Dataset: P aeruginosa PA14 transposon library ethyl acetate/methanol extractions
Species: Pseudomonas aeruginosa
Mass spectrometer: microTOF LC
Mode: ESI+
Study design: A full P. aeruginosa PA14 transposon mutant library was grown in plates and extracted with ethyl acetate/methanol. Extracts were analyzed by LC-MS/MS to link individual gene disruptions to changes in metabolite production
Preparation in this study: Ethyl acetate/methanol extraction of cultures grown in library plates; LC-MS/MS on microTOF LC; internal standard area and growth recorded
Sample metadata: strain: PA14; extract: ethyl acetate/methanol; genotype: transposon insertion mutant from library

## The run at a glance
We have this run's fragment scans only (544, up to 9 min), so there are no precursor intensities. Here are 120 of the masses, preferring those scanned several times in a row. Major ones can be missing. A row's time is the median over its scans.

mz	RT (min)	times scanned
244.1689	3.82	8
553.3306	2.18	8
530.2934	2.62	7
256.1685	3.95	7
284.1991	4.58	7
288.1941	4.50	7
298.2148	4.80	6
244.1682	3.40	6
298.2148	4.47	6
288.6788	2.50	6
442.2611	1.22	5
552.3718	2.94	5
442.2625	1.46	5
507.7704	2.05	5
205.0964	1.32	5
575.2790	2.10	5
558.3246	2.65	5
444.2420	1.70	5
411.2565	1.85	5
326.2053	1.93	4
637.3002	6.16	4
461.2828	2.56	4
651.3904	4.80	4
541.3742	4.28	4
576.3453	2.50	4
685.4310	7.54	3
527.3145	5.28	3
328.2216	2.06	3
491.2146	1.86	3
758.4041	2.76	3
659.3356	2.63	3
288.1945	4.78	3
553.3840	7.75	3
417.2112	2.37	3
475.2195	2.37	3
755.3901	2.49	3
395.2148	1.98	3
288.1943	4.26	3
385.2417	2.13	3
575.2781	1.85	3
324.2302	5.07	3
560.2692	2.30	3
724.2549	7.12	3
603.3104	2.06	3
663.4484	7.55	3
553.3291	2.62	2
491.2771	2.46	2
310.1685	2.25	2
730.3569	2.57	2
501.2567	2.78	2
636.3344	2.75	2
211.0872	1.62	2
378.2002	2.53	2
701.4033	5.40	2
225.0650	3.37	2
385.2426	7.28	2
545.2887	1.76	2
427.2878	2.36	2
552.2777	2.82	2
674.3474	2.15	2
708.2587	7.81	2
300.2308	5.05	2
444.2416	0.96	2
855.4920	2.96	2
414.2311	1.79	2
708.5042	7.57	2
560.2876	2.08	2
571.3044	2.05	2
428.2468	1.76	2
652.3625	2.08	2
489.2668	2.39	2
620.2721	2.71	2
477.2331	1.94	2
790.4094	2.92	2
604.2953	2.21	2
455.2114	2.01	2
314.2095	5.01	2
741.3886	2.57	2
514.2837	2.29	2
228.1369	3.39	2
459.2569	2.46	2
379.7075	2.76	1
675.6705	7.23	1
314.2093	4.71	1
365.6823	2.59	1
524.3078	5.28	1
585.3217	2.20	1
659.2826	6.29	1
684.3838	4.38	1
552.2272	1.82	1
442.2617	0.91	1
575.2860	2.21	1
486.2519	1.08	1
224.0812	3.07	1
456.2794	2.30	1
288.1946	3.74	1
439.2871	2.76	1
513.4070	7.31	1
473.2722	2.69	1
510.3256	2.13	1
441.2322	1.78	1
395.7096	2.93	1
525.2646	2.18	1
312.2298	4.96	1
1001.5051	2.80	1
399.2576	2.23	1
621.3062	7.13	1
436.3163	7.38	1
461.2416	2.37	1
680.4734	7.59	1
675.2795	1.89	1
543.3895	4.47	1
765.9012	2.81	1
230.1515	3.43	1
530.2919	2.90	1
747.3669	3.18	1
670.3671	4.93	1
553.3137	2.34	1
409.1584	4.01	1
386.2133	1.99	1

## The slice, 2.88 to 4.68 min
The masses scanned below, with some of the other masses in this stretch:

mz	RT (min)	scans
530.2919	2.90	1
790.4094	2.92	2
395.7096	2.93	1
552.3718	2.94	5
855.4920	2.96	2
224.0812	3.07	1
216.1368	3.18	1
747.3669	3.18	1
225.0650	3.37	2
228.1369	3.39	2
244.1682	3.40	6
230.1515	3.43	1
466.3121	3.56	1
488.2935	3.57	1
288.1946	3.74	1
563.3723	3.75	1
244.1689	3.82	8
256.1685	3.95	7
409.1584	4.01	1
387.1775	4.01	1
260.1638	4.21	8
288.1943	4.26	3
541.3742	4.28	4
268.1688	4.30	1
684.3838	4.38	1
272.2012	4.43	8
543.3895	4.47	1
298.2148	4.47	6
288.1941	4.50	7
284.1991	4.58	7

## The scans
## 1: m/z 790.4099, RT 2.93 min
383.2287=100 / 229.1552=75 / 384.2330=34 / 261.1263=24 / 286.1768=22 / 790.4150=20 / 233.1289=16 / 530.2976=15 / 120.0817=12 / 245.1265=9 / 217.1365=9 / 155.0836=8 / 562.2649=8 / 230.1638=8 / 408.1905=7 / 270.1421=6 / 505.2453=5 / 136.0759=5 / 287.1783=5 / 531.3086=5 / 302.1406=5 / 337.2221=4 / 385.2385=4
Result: Likely CCC(C)C(NC(=O)C1CCCN1C(=O)CNC(=O)C1CCCN1C(=O)C(Cc1ccccc1)NC(=O)C1CCCN1C(=O)C(N)Cc1ccc(O)cc1)C(=O)O or a close isomer (C41H55N7O9, [M+H]+). (p = 0.72).
Peaks: 120.0817: C8H10N+; 136.0759: C8H10NO+; 155.0836: C12H11+; 229.1552: C11H21N2O3+; 233.1289: C13H17N2O2+; 790.4150: C41H56N7O9+ (precursor)

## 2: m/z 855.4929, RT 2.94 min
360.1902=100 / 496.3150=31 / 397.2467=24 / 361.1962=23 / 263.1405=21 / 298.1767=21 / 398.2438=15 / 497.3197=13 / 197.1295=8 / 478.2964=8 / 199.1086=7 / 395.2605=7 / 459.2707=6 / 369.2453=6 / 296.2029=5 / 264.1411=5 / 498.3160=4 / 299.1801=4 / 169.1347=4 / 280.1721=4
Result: [M+H]+ of C43H66N8O10; a weak lead is CC(C)C(NC(=O)C(NC(=O)C1CCCN1C(=O)C(N)C(C)O)C(C)C)C(=O)NC(C(=O)N1CCCC1C(=O)N1CCCC1C(=O)NC(Cc1ccccc1)C(=O)O)C(C)C or something close to it. (p = 0.51). Class: Polypeptides. This scan alone may not settle the call.
Peaks: 169.1347: C9H17N2O+; 197.1295: C10H17N2O2+; 199.1086: C9H15N2O3+

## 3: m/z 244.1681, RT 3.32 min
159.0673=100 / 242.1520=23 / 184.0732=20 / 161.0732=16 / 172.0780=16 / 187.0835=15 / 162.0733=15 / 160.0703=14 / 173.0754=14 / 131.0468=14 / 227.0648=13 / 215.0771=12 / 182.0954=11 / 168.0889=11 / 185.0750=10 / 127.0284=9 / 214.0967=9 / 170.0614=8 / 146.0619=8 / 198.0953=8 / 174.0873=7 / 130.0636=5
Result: Tentative composition C16H22NO+.

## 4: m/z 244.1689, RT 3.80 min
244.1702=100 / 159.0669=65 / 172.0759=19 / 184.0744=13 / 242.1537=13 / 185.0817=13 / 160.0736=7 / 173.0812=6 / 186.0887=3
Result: [M+H]+ of C16H21NO, probably HHQ, CCCCCCCc1cc(=O)c2ccccc2[nH]1. (p = 0.86). Class: Quinolines and derivatives.
Peaks: 172.0759: C11H10NO+ (*CCc1cc(=O)c2ccccc2[nH]1); 244.1702: C16H22NO+ (precursor)
Structure candidates for C16H21NO [M+H]+, most likely first: HHQ, CCCCCCCc1cc(=O)c2ccccc2[nH]1: 86%; something else: 14%

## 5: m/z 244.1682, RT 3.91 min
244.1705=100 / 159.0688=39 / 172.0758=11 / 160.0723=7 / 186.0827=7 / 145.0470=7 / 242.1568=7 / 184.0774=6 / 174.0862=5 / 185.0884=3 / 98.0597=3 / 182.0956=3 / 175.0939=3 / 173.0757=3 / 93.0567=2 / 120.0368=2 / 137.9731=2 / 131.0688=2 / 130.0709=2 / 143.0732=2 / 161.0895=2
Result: C16H22NO+; most likely C16H21NO as [M+H]+. No structure assigned. (p = 0.81).
Peaks: 98.0597: C5H8NO+; 172.0758: C11H10NO+; 182.0956: C13H12N+; 244.1705: C16H22NO+ (precursor)
Structure candidates for C16H21NO [M+H]+, most likely first: HHQ, CCCCCCCc1cc(=O)c2ccccc2[nH]1: 11%; 2-(5-methylhexyl)-1H-quinolin-4-one, CC(C)CCCCc1cc(=O)c2ccccc2[nH]1: 5%; something else: 84%

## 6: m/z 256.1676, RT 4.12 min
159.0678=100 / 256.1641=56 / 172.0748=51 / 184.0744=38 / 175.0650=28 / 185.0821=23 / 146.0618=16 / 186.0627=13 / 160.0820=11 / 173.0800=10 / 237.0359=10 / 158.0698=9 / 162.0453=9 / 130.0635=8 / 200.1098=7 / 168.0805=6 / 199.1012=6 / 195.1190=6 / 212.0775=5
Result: Likely calcium adduct ion: CaC13H28O2+. (p = 0.65)

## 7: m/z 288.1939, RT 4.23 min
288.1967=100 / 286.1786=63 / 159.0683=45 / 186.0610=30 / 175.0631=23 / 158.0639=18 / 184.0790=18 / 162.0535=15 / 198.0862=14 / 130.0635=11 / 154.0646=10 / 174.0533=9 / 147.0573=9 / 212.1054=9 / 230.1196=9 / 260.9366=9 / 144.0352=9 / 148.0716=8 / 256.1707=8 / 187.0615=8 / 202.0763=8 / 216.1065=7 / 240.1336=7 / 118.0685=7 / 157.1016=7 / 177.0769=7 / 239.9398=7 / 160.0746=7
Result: Ion formula C18H26NO2+; adduct and structure open. This scan alone may not settle the call.

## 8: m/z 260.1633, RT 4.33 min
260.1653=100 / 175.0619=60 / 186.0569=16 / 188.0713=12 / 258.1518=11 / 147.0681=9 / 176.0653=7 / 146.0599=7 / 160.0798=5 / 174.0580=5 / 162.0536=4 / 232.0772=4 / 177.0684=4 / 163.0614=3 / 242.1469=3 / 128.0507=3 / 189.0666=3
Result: C16H22NO2+; most likely C16H21NO2 as [M+H]+. No structure assigned. (p = 0.75).
Peaks: 128.0507: C9H6N+; 146.0599: C9H8NO+; 162.0536: C9H8NO2+; 188.0713: C11H10NO2+; 260.1653: C16H22NO2+ (precursor)
Structure candidates for C16H21NO2 [M+H]+, most likely first: 2-heptyl-3-hydroxy-4(1H)-Quinolone, CCCCCCCc1nc2ccccc2c(O)c1O: 25%; something else: 75%

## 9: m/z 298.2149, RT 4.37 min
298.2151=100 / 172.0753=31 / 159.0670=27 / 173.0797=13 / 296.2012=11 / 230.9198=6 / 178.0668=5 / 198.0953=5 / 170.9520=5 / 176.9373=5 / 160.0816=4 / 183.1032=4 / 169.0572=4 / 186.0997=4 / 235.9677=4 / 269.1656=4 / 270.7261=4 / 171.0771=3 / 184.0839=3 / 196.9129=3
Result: C20H28NO+; most likely C20H27NO as [M+H]+. No structure assigned.

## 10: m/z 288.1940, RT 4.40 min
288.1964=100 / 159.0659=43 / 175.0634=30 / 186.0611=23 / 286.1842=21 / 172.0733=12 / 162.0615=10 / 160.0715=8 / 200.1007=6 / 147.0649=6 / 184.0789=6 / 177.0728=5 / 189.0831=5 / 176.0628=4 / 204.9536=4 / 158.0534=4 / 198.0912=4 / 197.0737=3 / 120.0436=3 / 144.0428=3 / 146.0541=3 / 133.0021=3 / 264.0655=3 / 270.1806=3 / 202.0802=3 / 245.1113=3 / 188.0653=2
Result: Tentative composition C18H26NO2+. This scan alone may not settle the call.

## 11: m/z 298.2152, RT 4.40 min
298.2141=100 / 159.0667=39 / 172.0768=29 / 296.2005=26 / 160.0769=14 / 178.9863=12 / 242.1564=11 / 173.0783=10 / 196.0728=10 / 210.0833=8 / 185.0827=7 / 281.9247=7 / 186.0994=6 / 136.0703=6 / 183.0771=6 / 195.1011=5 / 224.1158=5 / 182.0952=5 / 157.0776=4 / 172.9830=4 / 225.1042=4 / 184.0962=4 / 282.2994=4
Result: C20H28NO+; most likely C20H27NO as [M+H]+. No structure assigned.

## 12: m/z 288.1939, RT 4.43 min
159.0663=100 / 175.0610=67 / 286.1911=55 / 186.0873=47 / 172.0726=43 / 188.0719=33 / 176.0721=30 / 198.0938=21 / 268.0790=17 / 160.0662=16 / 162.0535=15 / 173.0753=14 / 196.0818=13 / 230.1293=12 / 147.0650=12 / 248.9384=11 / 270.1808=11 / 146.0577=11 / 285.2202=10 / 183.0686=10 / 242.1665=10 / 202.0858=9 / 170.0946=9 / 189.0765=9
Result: Tentative composition C18H26NO2+. This scan alone may not settle the call.

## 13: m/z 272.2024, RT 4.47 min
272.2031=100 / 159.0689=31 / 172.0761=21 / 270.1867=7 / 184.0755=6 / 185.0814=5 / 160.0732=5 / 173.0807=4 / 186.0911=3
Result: Likely 2-Nonylquinolin-4(1h)-One, CCCCCCCCCc1cc(=O)c2ccccc2[nH]1 or a close isomer (C18H25NO, [M+H]+). (p = 0.83). Class: Quinolines and derivatives.
Peaks: 172.0761: C11H10NO+; 186.0911: C12H12NO+; 272.2031: C18H26NO+ (precursor)
Structure candidates for C18H25NO [M+H]+, most likely first: 2-Nonylquinolin-4(1h)-One, CCCCCCCCCc1cc(=O)c2ccccc2[nH]1: 33%; 3-methyl-2-octyl-1H-quinolin-4-one, CCCCCCCCc1[nH]c2ccccc2c(=O)c1C: 4%; something else: 63%

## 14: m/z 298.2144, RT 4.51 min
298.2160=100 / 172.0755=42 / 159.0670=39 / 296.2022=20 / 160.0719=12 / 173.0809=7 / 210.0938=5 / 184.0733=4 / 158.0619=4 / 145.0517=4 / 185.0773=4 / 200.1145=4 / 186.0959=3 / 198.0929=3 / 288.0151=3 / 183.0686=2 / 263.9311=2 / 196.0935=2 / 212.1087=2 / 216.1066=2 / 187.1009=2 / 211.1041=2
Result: [M+H]+ of C20H27NO; a weak lead is CCCCCCCCC=CCc1cc(=O)c2ccccc2[nH]1 or something close to it. (p = 0.50). Class: Quinolines and derivatives.
Peaks: 158.0619: C10H8NO+; 172.0755: C11H10NO+; 198.0929: C13H12NO+; 212.1087: C14H14NO+; 298.2160: C20H28NO+ (precursor)

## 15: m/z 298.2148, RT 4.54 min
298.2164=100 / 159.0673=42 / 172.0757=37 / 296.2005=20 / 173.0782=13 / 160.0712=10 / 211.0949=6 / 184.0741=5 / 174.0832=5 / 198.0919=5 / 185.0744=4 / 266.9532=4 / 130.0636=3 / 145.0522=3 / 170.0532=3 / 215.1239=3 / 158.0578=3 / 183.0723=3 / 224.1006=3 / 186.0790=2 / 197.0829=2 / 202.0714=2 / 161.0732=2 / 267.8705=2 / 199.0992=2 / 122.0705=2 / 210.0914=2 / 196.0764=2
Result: [M+H]+ of C20H27NO; a weak lead is CCCCCCCCC=CCc1cc(=O)c2ccccc2[nH]1 or something close to it. (p = 0.64). Class: Quinolines and derivatives.
Peaks: 130.0636: C9H8N+; 172.0757: C11H10NO+; 198.0919: C13H12NO+; 298.2164: C20H28NO+ (precursor)
Structure candidates for C20H27NO [M+H]+, most likely first: CCCCCCCCC=CCc1cc(=O)c2ccccc2[nH]1: 50%; 2-[(E)-dec-1-enyl]-1-methylquinolin-4-one, CCCCCCCCC=Cc1cc(=O)c2ccccc2n1C: 6%; 2-octyl-1-prop-1-enylquinolin-4-one, CC=Cn1c(CCCCCCCC)cc(=O)c2ccccc21: 4%; something else: 40%

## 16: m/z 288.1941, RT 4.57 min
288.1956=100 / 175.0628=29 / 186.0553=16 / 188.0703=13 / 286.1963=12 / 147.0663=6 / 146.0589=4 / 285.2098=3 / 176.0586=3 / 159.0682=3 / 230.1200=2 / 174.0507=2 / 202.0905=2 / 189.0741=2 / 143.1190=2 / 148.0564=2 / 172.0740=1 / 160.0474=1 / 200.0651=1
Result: Tentative composition C18H26NO2+. This scan alone may not settle the call. (p = 0.68).
Peaks: 146.0589: C9H8NO+; 172.0740: C11H10NO+; 188.0703: C11H10NO2+; 230.1200: C14H16NO2+; 288.1956: C18H26NO2+ (precursor)

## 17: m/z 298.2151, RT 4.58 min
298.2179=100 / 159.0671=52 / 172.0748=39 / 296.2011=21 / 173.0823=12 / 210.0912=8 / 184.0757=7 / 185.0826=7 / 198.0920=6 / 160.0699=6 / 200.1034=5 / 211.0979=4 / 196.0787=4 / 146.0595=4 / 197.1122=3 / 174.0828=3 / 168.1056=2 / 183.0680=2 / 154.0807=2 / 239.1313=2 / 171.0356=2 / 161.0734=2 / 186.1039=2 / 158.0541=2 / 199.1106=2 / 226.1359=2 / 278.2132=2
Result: [M+H]+ of C20H27NO; a weak lead is CCCCCCCCC=CCc1cc(=O)c2ccccc2[nH]1 or something close to it. (p = 0.63). Class: Quinolines and derivatives.
Peaks: 146.0595: C9H8NO+; 172.0748: C11H10NO+; 184.0757: C12H10NO+; 198.0920: C13H12NO+; 199.1106: C14H15O+; 298.2179: C20H28NO+ (precursor)
Structure candidates for C20H27NO [M+H]+, most likely first: CCCCCCCCC=CCc1cc(=O)c2ccccc2[nH]1: 49%; 2-[(E)-dec-1-enyl]-1-methylquinolin-4-one, CCCCCCCCC=Cc1cc(=O)c2ccccc2n1C: 6%; 2-octyl-1-prop-1-enylquinolin-4-one, CC=Cn1c(CCCCCCCC)cc(=O)c2ccccc21: 4%; something else: 41%

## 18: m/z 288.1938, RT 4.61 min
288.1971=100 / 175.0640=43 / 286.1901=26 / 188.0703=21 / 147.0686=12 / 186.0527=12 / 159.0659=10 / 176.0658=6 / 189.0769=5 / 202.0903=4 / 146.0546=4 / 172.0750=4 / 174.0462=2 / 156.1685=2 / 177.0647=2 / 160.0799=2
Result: Tentative composition C18H26NO2+. (p = 0.59). Class: Quinolines and derivatives.
Peaks: 172.0750: C11H10NO+; 188.0703: C11H10NO2+; 288.1971: C18H26NO2+ (precursor)

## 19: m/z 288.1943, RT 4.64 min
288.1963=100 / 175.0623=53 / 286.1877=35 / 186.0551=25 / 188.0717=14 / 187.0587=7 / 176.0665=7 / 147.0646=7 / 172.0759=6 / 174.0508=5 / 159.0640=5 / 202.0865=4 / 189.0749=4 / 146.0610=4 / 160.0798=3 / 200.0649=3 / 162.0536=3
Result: Tentative composition C18H26NO2+. This scan alone may not settle the call.

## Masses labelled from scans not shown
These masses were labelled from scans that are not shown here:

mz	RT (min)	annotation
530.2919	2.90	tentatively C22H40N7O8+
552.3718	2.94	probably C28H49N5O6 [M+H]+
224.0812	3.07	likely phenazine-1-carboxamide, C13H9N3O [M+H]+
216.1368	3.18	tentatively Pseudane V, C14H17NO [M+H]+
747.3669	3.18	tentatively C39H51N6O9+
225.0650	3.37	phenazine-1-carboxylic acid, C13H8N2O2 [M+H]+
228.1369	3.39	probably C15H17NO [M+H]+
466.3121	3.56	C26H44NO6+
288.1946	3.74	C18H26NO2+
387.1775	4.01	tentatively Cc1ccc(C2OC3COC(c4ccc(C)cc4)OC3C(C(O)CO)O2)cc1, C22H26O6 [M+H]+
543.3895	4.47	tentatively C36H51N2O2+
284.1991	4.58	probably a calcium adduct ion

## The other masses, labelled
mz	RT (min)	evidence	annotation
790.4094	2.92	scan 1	likely CCC(C)C(NC(=O)C1CCCN1C(=O)CNC(=O)C1CCCN1C(=O)C(Cc1ccccc1)NC(=O)C1CCCN1C(=O)C(N)Cc1ccc(O)cc1)C(=O)O or an isomer, C41H55N7O9 [M+H]+
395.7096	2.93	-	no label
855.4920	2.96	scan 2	tentatively CC(C)C(NC(=O)C(NC(=O)C1CCCN1C(=O)C(N)C(C)O)C(C)C)C(=O)NC(C(=O)N1CCCC1C(=O)N1CCCC1C(=O)NC(Cc1ccccc1)C(=O)O)C(C)C or an isomer, C43H66N8O10 [M+H]+
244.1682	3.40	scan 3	tentatively C16H22NO+
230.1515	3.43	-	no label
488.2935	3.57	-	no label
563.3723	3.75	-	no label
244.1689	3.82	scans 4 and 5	likely HHQ, C16H21NO [M+H]+
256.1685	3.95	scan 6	probably a calcium adduct ion
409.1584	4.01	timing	probably [M+Na]+ of the molecule that gives 387.1775 (C22H26O6)
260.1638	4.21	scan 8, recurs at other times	probably C16H21NO2 [M+H]+ (perhaps background, or a peak's tail)
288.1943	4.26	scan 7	probably C18H26NO2+
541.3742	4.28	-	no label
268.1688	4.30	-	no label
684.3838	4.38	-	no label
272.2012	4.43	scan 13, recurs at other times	likely 2-Nonylquinolin-4(1h)-One or an isomer, C18H25NO [M+H]+ (perhaps background, or a peak's tail)
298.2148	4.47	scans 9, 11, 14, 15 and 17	tentatively CCCCCCCCC=CCc1cc(=O)c2ccccc2[nH]1 or an isomer, C20H27NO [M+H]+
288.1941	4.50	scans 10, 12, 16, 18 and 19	tentatively C18H26NO2+

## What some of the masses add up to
- At 4.01 min, 2 masses probably come from one molecule, tentatively Cc1ccc(C2OC3COC(c4ccc(C)cc4)OC3C(C(O)CO)O2)cc1 (C22H26O6): 387.1775 [M+H]+ and 409.1584 [M+Na]+.